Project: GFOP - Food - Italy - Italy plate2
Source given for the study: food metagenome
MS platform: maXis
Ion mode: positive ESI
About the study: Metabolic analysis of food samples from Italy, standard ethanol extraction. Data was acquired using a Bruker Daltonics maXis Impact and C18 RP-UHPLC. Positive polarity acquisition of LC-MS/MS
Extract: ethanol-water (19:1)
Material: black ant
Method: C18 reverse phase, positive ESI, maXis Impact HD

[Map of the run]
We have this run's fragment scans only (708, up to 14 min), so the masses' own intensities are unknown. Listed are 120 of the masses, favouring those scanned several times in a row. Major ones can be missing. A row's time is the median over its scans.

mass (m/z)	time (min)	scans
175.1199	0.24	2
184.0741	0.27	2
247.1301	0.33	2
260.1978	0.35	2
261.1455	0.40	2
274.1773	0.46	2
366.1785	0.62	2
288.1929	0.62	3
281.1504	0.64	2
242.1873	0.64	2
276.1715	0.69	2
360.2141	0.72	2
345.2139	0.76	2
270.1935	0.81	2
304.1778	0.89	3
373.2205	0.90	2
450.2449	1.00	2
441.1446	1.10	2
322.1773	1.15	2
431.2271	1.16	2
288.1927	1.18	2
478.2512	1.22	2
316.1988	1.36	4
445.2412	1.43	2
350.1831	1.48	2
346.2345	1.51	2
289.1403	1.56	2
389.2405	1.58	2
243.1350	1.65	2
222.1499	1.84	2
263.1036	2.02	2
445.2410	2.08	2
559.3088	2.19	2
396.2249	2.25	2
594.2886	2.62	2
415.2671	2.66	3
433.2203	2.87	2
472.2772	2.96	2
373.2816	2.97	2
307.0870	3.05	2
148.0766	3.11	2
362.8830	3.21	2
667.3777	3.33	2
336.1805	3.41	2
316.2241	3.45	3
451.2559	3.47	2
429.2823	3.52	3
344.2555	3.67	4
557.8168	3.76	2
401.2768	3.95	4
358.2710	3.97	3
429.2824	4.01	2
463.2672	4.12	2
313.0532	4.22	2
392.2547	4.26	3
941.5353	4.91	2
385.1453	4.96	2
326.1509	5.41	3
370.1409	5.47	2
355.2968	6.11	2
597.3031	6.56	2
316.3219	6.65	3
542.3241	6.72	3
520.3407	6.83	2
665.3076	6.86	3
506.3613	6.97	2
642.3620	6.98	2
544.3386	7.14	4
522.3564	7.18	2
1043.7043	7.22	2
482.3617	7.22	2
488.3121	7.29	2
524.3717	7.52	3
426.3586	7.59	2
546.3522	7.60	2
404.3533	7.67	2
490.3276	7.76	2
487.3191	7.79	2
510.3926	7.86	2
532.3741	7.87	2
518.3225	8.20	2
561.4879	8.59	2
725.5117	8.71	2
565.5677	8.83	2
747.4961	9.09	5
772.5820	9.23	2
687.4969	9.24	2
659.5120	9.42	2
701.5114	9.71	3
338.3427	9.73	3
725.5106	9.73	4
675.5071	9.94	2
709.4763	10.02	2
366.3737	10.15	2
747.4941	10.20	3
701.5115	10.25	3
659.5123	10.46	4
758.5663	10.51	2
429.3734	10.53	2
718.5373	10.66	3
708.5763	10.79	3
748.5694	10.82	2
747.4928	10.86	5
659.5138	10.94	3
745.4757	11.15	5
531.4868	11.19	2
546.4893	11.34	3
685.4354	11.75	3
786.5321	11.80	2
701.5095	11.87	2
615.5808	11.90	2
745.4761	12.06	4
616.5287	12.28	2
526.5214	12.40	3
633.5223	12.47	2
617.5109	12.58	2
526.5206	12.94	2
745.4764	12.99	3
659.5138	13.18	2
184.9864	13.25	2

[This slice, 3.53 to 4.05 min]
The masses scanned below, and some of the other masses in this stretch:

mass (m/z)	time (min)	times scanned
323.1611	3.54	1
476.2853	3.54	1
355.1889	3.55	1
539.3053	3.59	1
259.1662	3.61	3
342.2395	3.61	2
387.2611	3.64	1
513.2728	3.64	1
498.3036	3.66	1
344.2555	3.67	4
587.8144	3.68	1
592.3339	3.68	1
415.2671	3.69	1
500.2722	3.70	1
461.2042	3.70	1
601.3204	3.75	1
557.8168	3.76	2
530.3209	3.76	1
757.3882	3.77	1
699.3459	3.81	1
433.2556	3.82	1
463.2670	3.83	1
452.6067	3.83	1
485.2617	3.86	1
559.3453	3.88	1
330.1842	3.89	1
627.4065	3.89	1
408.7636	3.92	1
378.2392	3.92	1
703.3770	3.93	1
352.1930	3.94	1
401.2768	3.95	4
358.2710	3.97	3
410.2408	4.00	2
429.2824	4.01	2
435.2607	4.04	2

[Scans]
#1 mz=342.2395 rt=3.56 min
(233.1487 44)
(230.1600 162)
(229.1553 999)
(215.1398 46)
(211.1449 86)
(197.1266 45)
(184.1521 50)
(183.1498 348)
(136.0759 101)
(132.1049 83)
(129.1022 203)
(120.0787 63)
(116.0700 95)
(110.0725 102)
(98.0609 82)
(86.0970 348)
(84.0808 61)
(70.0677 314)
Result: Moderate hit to diprotin A, CCC(C)C(N)C(=O)N1CCCC1C(=O)NC(C(=O)O)C(C)CC; C17H31N3O4 as [M+H]+. The formula is firmer than the structure.
Peaks:
  229.1553 C11H21N2O3+
  211.1449 C11H19N2O2+
  183.1498 C10H19N2O+
  129.1022 C6H13N2O+
  98.0609 C5H8NO+
  86.0970 C5H12N+
  84.0808 C5H10N+

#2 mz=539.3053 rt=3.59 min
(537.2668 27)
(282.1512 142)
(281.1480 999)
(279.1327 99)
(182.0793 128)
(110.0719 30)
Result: Ion C24H44N4NaO8+, likely [2M+Na]+ of C12H22N2O4; structure open. Likely class: Carboxylic acids and derivatives. Another ion of the same compound would help confirm this.

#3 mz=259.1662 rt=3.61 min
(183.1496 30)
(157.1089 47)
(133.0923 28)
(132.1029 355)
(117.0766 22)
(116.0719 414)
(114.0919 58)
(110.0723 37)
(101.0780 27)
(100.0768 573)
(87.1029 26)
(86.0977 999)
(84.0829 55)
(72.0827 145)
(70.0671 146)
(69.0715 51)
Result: Appears at about the same time as scan 2, and the two masses fit one molecule, C12H22N2O4, as [2M+Na]+ there and [M+H]+ here. That would make the ion C12H23N2O4+.
Peaks:
  132.1029 C6H14NO2+
  116.0719 C5H10NO2+
  114.0919 C6H12NO+
  100.0768 C5H10NO+
  86.0977 C5H12N+

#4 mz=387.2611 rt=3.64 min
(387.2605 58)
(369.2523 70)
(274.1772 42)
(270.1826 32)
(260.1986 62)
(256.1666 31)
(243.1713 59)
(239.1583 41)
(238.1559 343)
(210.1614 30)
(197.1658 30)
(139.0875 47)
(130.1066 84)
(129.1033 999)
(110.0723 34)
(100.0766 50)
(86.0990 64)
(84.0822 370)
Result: Ion C18H35N4O5+, likely [M+H]+ of C18H34N4O5; structure open.
Peaks:
  387.2605 C18H35N4O5+ precursor
  369.2523 C18H33N4O4+ (H2O lost)
  274.1772 C12H24N3O4+
  260.1986 C12H26N3O3+
  243.1713 C12H23N2O3+
  238.1559 C12H20N3O2+
  139.0875 C7H11N2O+
  129.1033 C6H13N2O+
  100.0766 C5H10NO+
  84.0822 C5H10N+

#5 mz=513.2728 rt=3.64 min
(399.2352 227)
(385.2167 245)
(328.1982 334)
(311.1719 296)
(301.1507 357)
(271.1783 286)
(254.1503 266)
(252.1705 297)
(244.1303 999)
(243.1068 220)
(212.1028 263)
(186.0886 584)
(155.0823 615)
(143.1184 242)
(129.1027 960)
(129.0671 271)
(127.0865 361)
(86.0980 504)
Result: Low-mass fragments fit 129.0671 C5H9N2O2+. No formula scored well. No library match.

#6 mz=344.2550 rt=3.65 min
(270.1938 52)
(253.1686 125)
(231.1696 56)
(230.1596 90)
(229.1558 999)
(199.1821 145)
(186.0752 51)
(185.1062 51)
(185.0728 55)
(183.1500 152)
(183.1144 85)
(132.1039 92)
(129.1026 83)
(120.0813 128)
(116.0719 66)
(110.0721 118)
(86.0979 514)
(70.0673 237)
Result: Ion C17H34N3O4+, likely [M+H]+ of C17H33N3O4; structure open.
Candidates for C17H33N3O4 [M+H]+, with the chance of each:
  8% Leu-Leu-Val, CC(C)CC(N)C(=O)NC(CC(C)C)C(=O)NC(C(=O)O)C(C)C
  4% Ile-Leu-Val, CCC(C)C(N)C(=O)NC(CC(C)C)C(=O)NC(C(=O)O)C(C)C
  88% something else
Peaks:
  253.1686 C14H23NO3+•
  229.1558 C11H21N2O3+
  199.1821 C11H23N2O+
  183.1500 C10H19N2O+
  183.1144 C9H15N2O2+
  129.1026 C6H13N2O+
  120.0813 C8H10N+
  116.0719 C5H10NO2+
  110.0721 C5H8N3+
  86.0979 C5H12N+

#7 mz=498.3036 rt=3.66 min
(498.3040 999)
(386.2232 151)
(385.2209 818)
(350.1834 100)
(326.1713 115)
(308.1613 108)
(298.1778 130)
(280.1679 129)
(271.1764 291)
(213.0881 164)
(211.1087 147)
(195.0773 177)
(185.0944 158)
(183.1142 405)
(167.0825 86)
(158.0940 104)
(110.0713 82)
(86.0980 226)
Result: Low-mass fragments fit 110.0713 C5H8N3+. No formula scored well. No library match.

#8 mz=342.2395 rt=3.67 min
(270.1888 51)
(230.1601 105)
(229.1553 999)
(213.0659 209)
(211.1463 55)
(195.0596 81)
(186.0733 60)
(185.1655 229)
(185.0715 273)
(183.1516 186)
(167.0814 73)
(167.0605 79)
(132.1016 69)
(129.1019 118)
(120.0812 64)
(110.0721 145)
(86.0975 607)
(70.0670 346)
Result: Low-mass fragments fit 120.0812 C8H10N+, 110.0721 C5H8N3+, 86.0975 C5H12N+. Commonly read as 86.0975 (leucine or isoleucine immonium), though other structures fit. No formula scored well. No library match.

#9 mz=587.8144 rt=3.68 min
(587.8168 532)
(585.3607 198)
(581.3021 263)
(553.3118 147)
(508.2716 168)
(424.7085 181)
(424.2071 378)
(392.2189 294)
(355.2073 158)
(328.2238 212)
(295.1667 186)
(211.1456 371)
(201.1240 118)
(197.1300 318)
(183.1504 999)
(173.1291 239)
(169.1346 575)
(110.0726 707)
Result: No formula scored well. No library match.

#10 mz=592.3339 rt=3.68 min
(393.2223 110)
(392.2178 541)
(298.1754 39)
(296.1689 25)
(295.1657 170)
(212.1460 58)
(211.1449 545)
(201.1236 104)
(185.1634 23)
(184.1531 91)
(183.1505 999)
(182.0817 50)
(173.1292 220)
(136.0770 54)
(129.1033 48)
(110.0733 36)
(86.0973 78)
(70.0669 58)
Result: [M+H]+ of C29H45N5O8; a weak lead is CC(C)CC(N)C(=O)NC(Cc1ccc(O)cc1)C(=O)N1CCCC1C(=O)NC(CC(C)C)C(=O)NC(CO)C(=O)O or something close to it.
Peaks:
  392.2178 C15H30N5O7+
  211.1449 C11H19N2O2+
  183.1505 C10H19N2O+
  182.0817 C9H12NO3+
  173.1292 C8H17N2O2+
  136.0770 C8H10NO+
  129.1033 C6H13N2O+
  86.0973 C5H12N+

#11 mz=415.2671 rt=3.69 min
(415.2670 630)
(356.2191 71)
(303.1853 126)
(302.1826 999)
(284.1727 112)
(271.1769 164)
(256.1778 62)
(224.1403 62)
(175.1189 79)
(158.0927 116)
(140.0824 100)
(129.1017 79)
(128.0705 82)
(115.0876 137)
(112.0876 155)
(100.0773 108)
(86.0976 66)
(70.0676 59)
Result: Low-mass fragments fit 140.0824 C6H10N3O+, 115.0876 C5H11N2O+, 112.0876 C5H10N3+, 86.0976 C5H12N+. No formula scored well. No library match.

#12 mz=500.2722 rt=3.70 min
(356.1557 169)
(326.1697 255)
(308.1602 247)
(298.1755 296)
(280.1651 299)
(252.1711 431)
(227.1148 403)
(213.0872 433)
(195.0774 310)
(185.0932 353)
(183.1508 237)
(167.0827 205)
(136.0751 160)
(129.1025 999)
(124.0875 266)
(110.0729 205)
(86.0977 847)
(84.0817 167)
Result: Low-mass fragments fit 167.0827 C8H11N2O2+, 124.0875 C6H10N3+, 86.0977 C5H12N+, 84.0817 C5H10N+. Commonly read as 86.0977 (leucine or isoleucine immonium), 84.0817 (lysine or pipecolate immonium), though other structures fit. No formula scored well. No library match.

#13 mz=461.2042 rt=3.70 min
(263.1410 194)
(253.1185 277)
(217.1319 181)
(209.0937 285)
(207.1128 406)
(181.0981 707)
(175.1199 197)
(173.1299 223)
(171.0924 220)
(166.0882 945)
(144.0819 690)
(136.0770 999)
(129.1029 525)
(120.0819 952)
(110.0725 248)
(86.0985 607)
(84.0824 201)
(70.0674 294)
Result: Best ion formula, uncertain: C22H29N4O7+.
Peaks:
  263.1410 C14H19N2O3+
  217.1319 C8H17N4O3+
  209.0937 C10H13N2O3+
  181.0981 C9H13N2O2+
  175.1199 C6H15N4O2+
  173.1299 C8H17N2O2+
  171.0924 C11H11N2+
  166.0882 C9H12NO2+
  144.0819 C10H10N+
  136.0770 C8H10NO+
  129.1029 C6H13N2O+
  120.0819 C8H10N+
  110.0725 C5H8N3+
  84.0824 C5H10N+

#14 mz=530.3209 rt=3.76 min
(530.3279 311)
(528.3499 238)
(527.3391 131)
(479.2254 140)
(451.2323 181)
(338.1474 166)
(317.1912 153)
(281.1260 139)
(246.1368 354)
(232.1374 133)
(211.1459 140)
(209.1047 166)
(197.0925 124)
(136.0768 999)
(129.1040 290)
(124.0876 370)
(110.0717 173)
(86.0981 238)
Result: Low-mass fragments fit 136.0768 C8H10NO+, 129.1040 C6H13N2O+, 124.0876 C6H10N3+, 110.0717 C5H8N3+. Commonly read as 136.0768 (tyrosine immonium), 110.0717 (histidine immonium), though other structures fit. No formula scored well. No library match.

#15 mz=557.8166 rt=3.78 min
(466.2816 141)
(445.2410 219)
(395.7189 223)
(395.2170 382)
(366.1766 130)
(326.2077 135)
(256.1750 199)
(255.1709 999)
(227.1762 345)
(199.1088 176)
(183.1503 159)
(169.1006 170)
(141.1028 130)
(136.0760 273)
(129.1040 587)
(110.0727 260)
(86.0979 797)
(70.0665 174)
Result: Low-mass fragments fit 129.1040 C6H13N2O+, 86.0979 C5H12N+. Commonly read as 86.0979 (leucine or isoleucine immonium), though other structures fit. No formula scored well. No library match.

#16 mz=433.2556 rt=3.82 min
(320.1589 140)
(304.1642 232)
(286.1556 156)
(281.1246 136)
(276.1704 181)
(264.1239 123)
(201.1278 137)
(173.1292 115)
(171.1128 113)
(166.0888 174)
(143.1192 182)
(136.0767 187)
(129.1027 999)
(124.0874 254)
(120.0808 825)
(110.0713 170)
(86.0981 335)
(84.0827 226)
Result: Low-mass fragments fit 143.1192 C7H15N2O+, 136.0767 C8H10NO+, 124.0874 C6H10N3+, 120.0808 C8H10N+, 110.0713 C5H8N3+. Commonly read as 136.0767 (tyrosine immonium), 120.0808 (phenylalanine immonium), 110.0713 (histidine immonium), though other structures fit. No formula scored well. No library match.

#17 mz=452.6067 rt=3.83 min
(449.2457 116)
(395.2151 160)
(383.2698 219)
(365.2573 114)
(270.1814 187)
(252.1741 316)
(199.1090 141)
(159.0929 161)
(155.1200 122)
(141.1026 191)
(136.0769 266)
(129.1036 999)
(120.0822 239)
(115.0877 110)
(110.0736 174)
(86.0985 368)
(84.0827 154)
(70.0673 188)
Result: Low-mass fragments fit 159.0929 C10H11N2+, 136.0769 C8H10NO+, 129.1036 C6H13N2O+, 120.0822 C8H10N+, 115.0877 C5H11N2O+. Commonly read as 159.0929 (tryptophan immonium), 136.0769 (tyrosine immonium), 120.0822 (phenylalanine immonium), though other structures fit. No formula scored well. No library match.

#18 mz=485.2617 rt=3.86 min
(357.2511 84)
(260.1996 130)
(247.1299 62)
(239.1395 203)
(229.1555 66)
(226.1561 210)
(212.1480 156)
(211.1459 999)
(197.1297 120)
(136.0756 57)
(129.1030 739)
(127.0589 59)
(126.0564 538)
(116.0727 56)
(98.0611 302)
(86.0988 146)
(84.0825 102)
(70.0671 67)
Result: Low-mass fragments fit 126.0564 C6H8NO2+, 98.0611 C5H8NO+. No formula scored well. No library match.

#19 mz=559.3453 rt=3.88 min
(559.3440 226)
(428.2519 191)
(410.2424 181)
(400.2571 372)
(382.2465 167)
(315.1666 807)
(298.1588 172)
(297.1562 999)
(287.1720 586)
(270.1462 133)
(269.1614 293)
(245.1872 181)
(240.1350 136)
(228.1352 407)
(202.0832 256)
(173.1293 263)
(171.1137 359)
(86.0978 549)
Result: Ion C25H47N6O8+, likely [M+H]+ of C25H46N6O8; structure open.
Peaks:
  559.3440 C25H47N6O8+ precursor
  428.2519 C19H34N5O6+
  410.2424 C19H32N5O5+
  400.2571 C18H34N5O5+
  297.1562 C12H25O8+
  270.1462 C12H20N3O4+
  269.1614 C11H25O7+
  245.1872 C12H25N2O3+
  228.1352 C10H18N3O3+
  202.0832 C7H12N3O4+
  173.1293 C8H17N2O2+
  171.1137 C8H15N2O2+
  86.0978 C5H12N+

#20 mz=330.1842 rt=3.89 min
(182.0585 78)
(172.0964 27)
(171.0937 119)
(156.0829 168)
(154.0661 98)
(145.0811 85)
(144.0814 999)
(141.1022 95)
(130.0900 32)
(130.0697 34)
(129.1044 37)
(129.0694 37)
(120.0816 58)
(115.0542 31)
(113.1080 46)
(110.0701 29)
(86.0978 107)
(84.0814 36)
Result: Ion C18H24N3O3+, likely [M+H]+ of C18H23N3O3; structure open. Likely class: Carboxylic acids and derivatives.
Candidates for C18H23N3O3 [M+H]+, with the chance of each:
  10% CC(C)CC(NC(=O)C1Cc2c([nH]c3ccccc23)CN1)C(=O)O (in silico)
  3% CCC(C)C(NC(=O)C1Cc2c([nH]c3ccccc23)CN1)C(=O)O (in silico)
  87% something else
Peaks:
  171.0937 C11H11N2+
  156.0829 C11H10N+
  154.0661 C11H8N+
  144.0814 C10H10N+
  120.0816 C8H10N+
  113.1080 C6H13N2+
  86.0978 C5H12N+

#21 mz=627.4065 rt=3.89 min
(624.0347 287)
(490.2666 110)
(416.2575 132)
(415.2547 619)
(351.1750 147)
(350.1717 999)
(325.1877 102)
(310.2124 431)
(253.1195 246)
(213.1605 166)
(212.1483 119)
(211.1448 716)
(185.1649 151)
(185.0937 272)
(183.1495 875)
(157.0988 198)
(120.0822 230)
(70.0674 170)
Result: Low-mass fragments fit 120.0822 C8H10N+. Commonly read as 120.0822 (phenylalanine immonium), though other structures fit. No formula scored well. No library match.

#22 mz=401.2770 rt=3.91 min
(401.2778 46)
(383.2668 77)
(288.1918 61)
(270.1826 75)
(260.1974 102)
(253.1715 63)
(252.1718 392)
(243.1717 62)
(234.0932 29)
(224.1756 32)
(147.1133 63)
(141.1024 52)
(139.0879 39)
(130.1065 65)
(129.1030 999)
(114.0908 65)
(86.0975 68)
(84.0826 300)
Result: Ion C19H37N4O5+, likely [M+H]+ of C19H36N4O5; structure open.
Peaks:
  401.2778 C19H37N4O5+ precursor
  383.2668 C19H35N4O4+ (H2O lost)
  270.1826 C13H24N3O3+
  253.1715 C17H21N2+
  252.1718 C13H22N3O2+
  243.1717 C12H23N2O3+
  147.1133 C6H15N2O2+
  141.1024 C7H13N2O+
  129.1030 C6H13N2O+
  86.0975 C5H12N+

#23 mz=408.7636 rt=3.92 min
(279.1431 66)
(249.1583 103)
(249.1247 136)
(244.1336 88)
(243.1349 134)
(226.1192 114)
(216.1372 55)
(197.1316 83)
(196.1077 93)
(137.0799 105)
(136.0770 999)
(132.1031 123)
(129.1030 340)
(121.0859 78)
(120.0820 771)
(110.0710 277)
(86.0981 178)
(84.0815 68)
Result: Low-mass fragments fit 136.0770 C8H10NO+, 132.1031 C6H14NO2+, 120.0820 C8H10N+, 84.0815 C5H10N+. Commonly read as 136.0770 (tyrosine immonium), 120.0820 (phenylalanine immonium), though other structures fit. No formula scored well. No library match.

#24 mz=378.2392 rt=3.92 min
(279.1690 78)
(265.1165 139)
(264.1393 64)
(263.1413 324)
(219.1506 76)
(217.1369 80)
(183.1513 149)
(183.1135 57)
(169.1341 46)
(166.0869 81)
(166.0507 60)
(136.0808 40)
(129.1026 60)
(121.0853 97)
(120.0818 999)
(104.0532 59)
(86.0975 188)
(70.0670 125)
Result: Ion C20H32N3O4+, likely [M+H]+ of C20H31N3O4; structure open.
Candidates for C20H31N3O4 [M+H]+, with the chance of each:
  5% Phe-Val-Ile, CCC(C)C(NC(=O)C(NC(=O)C(N)Cc1ccccc1)C(C)C)C(=O)O
  5% Phe-Leu-Val, CC(C)CC(NC(=O)C(N)Cc1ccccc1)C(=O)NC(C(=O)O)C(C)C
  4% Phe-Ile-Val, CCC(C)C(NC(=O)C(N)Cc1ccccc1)C(=O)NC(C(=O)O)C(C)C
  86% something else
Peaks:
  264.1393 C18H18NO+
  263.1413 C14H19N2O3+
  219.1506 C13H19N2O+
  183.1513 C10H19N2O+
  183.1135 C9H15N2O2+
  169.1341 C9H17N2O+
  166.0869 C9H12NO2+
  166.0507 C8H8NO3+
  129.1026 C6H13N2O+
  120.0818 C8H10N+
  86.0975 C5H12N+

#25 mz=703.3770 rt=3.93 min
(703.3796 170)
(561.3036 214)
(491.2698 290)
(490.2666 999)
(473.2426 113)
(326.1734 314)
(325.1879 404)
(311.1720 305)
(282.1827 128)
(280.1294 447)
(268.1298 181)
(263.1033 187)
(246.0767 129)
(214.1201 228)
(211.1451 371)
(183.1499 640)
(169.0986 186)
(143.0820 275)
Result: Low-mass fragments fit 169.0986 C8H13N2O2+, 143.0820 C6H11N2O2+. No formula scored well. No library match.

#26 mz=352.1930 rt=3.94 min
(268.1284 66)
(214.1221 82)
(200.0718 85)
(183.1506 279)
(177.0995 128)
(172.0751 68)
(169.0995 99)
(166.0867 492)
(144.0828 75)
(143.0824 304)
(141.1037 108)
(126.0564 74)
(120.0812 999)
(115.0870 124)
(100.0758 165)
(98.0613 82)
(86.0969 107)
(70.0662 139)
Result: Low-mass fragments fit 143.0824 C6H11N2O2+, 141.1037 C7H13N2O+, 126.0564 C6H8NO2+, 120.0812 C8H10N+, 115.0870 C5H11N2O+, 98.0613 C5H8NO+, 86.0969 C5H12N+, 70.0662 C4H8N+. Commonly read as 120.0812 (phenylalanine immonium), though other structures fit. No formula scored well. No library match.

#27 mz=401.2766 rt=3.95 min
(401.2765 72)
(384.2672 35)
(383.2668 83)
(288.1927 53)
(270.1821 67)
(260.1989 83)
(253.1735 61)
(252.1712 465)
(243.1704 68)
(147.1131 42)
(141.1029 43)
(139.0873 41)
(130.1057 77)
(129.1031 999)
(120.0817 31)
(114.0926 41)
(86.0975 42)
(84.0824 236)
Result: Ion C19H37N4O5+, likely [M+H]+ of C19H36N4O5; structure open.
Peaks:
  401.2765 C19H37N4O5+ precursor
  383.2668 C19H35N4O4+ (H2O lost)
  288.1927 C13H26N3O4+
  270.1821 C13H24N3O3+
  260.1989 C12H26N3O3+
  252.1712 C13H22N3O2+
  147.1131 C6H15N2O2+
  141.1029 C7H13N2O+
  139.0873 C7H11N2O+
  129.1031 C6H13N2O+
  114.0926 C6H12NO+
  86.0975 C5H12N+
  84.0824 C5H10N+

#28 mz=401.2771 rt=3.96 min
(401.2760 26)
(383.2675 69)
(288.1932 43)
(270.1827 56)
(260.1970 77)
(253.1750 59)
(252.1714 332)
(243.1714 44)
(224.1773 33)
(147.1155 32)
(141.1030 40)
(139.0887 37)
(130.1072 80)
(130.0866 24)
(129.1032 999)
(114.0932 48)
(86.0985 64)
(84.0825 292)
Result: Ion C19H37N4O5+, likely [M+H]+ of C19H36N4O5; structure open.
Peaks:
  401.2760 C19H37N4O5+ precursor
  383.2675 C19H35N4O4+ (H2O lost)
  288.1932 C13H26N3O4+
  270.1827 C13H24N3O3+
  252.1714 C13H22N3O2+
  243.1714 C12H23N2O3+
  141.1030 C7H13N2O+
  129.1032 C6H13N2O+

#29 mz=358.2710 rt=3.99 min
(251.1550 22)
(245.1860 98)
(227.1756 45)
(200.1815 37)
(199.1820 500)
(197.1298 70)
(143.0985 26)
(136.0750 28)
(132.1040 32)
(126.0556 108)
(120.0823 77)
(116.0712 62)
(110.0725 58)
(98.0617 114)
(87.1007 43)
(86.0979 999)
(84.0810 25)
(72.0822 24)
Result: Ion C18H36N3O4+, likely [M+H]+ of C18H35N3O4; structure open.
Candidates for C18H35N3O4 [M+H]+, with the chance of each:
  15% Leu-leu-leu, CC(C)CC(N)C(=O)NC(CC(C)C)C(=O)NC(CC(C)C)C(=O)O
  4% Ile-Ile-Ile, CCC(C)C(N)C(=O)NC(C(=O)NC(C(=O)O)C(C)CC)C(C)CC
  81% something else
Peaks:
  199.1820 C11H23N2O+
  197.1298 C10H17N2O2+
  126.0556 C6H8NO2+
  120.0823 C8H10N+
  116.0712 C5H10NO2+
  110.0725 C5H8N3+
  98.0617 C5H8NO+
  86.0979 C5H12N+

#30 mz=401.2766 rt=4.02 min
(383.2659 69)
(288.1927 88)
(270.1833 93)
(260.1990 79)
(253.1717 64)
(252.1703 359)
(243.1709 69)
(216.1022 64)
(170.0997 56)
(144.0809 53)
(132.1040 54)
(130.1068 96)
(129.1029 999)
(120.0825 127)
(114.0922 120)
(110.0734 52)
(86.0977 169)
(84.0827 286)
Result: Ion C19H37N4O5+, likely [M+H]+ of C19H36N4O5; structure open.
Peaks:
  288.1927 C13H26N3O4+
  270.1833 C13H24N3O3+
  260.1990 C12H26N3O3+
  243.1709 C12H23N2O3+
  144.0809 C10H10N+
  129.1029 C6H13N2O+
  120.0825 C8H10N+
  114.0922 C6H12NO+
  86.0977 C5H12N+

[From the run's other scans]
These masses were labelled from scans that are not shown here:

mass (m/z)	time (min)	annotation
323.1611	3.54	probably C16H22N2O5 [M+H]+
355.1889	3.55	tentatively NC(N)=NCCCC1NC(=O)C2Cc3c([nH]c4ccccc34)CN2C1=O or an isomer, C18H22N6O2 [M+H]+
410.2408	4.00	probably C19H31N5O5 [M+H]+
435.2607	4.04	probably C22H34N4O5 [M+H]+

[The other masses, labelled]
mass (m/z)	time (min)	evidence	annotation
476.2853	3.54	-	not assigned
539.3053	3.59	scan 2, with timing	probably [2M+Na]+ of the molecule that gives 259.1662 (C12H22N2O4)
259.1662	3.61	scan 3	probably C12H22N2O4 [M+H]+
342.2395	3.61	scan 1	tentatively diprotin A or an isomer, C17H31N3O4 [M+H]+
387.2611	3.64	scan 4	probably C18H34N4O5 [M+H]+
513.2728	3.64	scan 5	not assigned
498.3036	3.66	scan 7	not assigned
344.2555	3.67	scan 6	probably C17H33N3O4 [M+H]+
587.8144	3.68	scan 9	not assigned
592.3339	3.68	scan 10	tentatively CC(C)CC(N)C(=O)NC(Cc1ccc(O)cc1)C(=O)N1CCCC1C(=O)NC(CC(C)C)C(=O)NC(CO)C(=O)O or an isomer, C29H45N5O8 [M+H]+
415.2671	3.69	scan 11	not assigned
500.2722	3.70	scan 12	not assigned
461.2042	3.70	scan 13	tentatively C22H29N4O7+
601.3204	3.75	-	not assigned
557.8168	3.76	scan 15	not assigned
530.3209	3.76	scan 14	not assigned
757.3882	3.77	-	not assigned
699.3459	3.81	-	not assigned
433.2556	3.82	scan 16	not assigned
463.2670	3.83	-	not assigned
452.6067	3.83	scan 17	not assigned
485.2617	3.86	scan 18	not assigned
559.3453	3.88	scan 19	probably C25H46N6O8 [M+H]+
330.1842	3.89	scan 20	probably C18H23N3O3 [M+H]+
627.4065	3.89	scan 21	not assigned
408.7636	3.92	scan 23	not assigned
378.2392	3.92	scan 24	probably C20H31N3O4 [M+H]+
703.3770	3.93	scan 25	not assigned
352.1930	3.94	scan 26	not assigned
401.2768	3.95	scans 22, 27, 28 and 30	probably C19H36N4O5 [M+H]+
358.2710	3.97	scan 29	probably C18H35N3O4 [M+H]+
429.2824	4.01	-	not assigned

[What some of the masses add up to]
- At 3.61 min, 2 masses probably come from one molecule, C12H22N2O4: 259.1662 [M+H]+ and 539.3053 [2M+Na]+.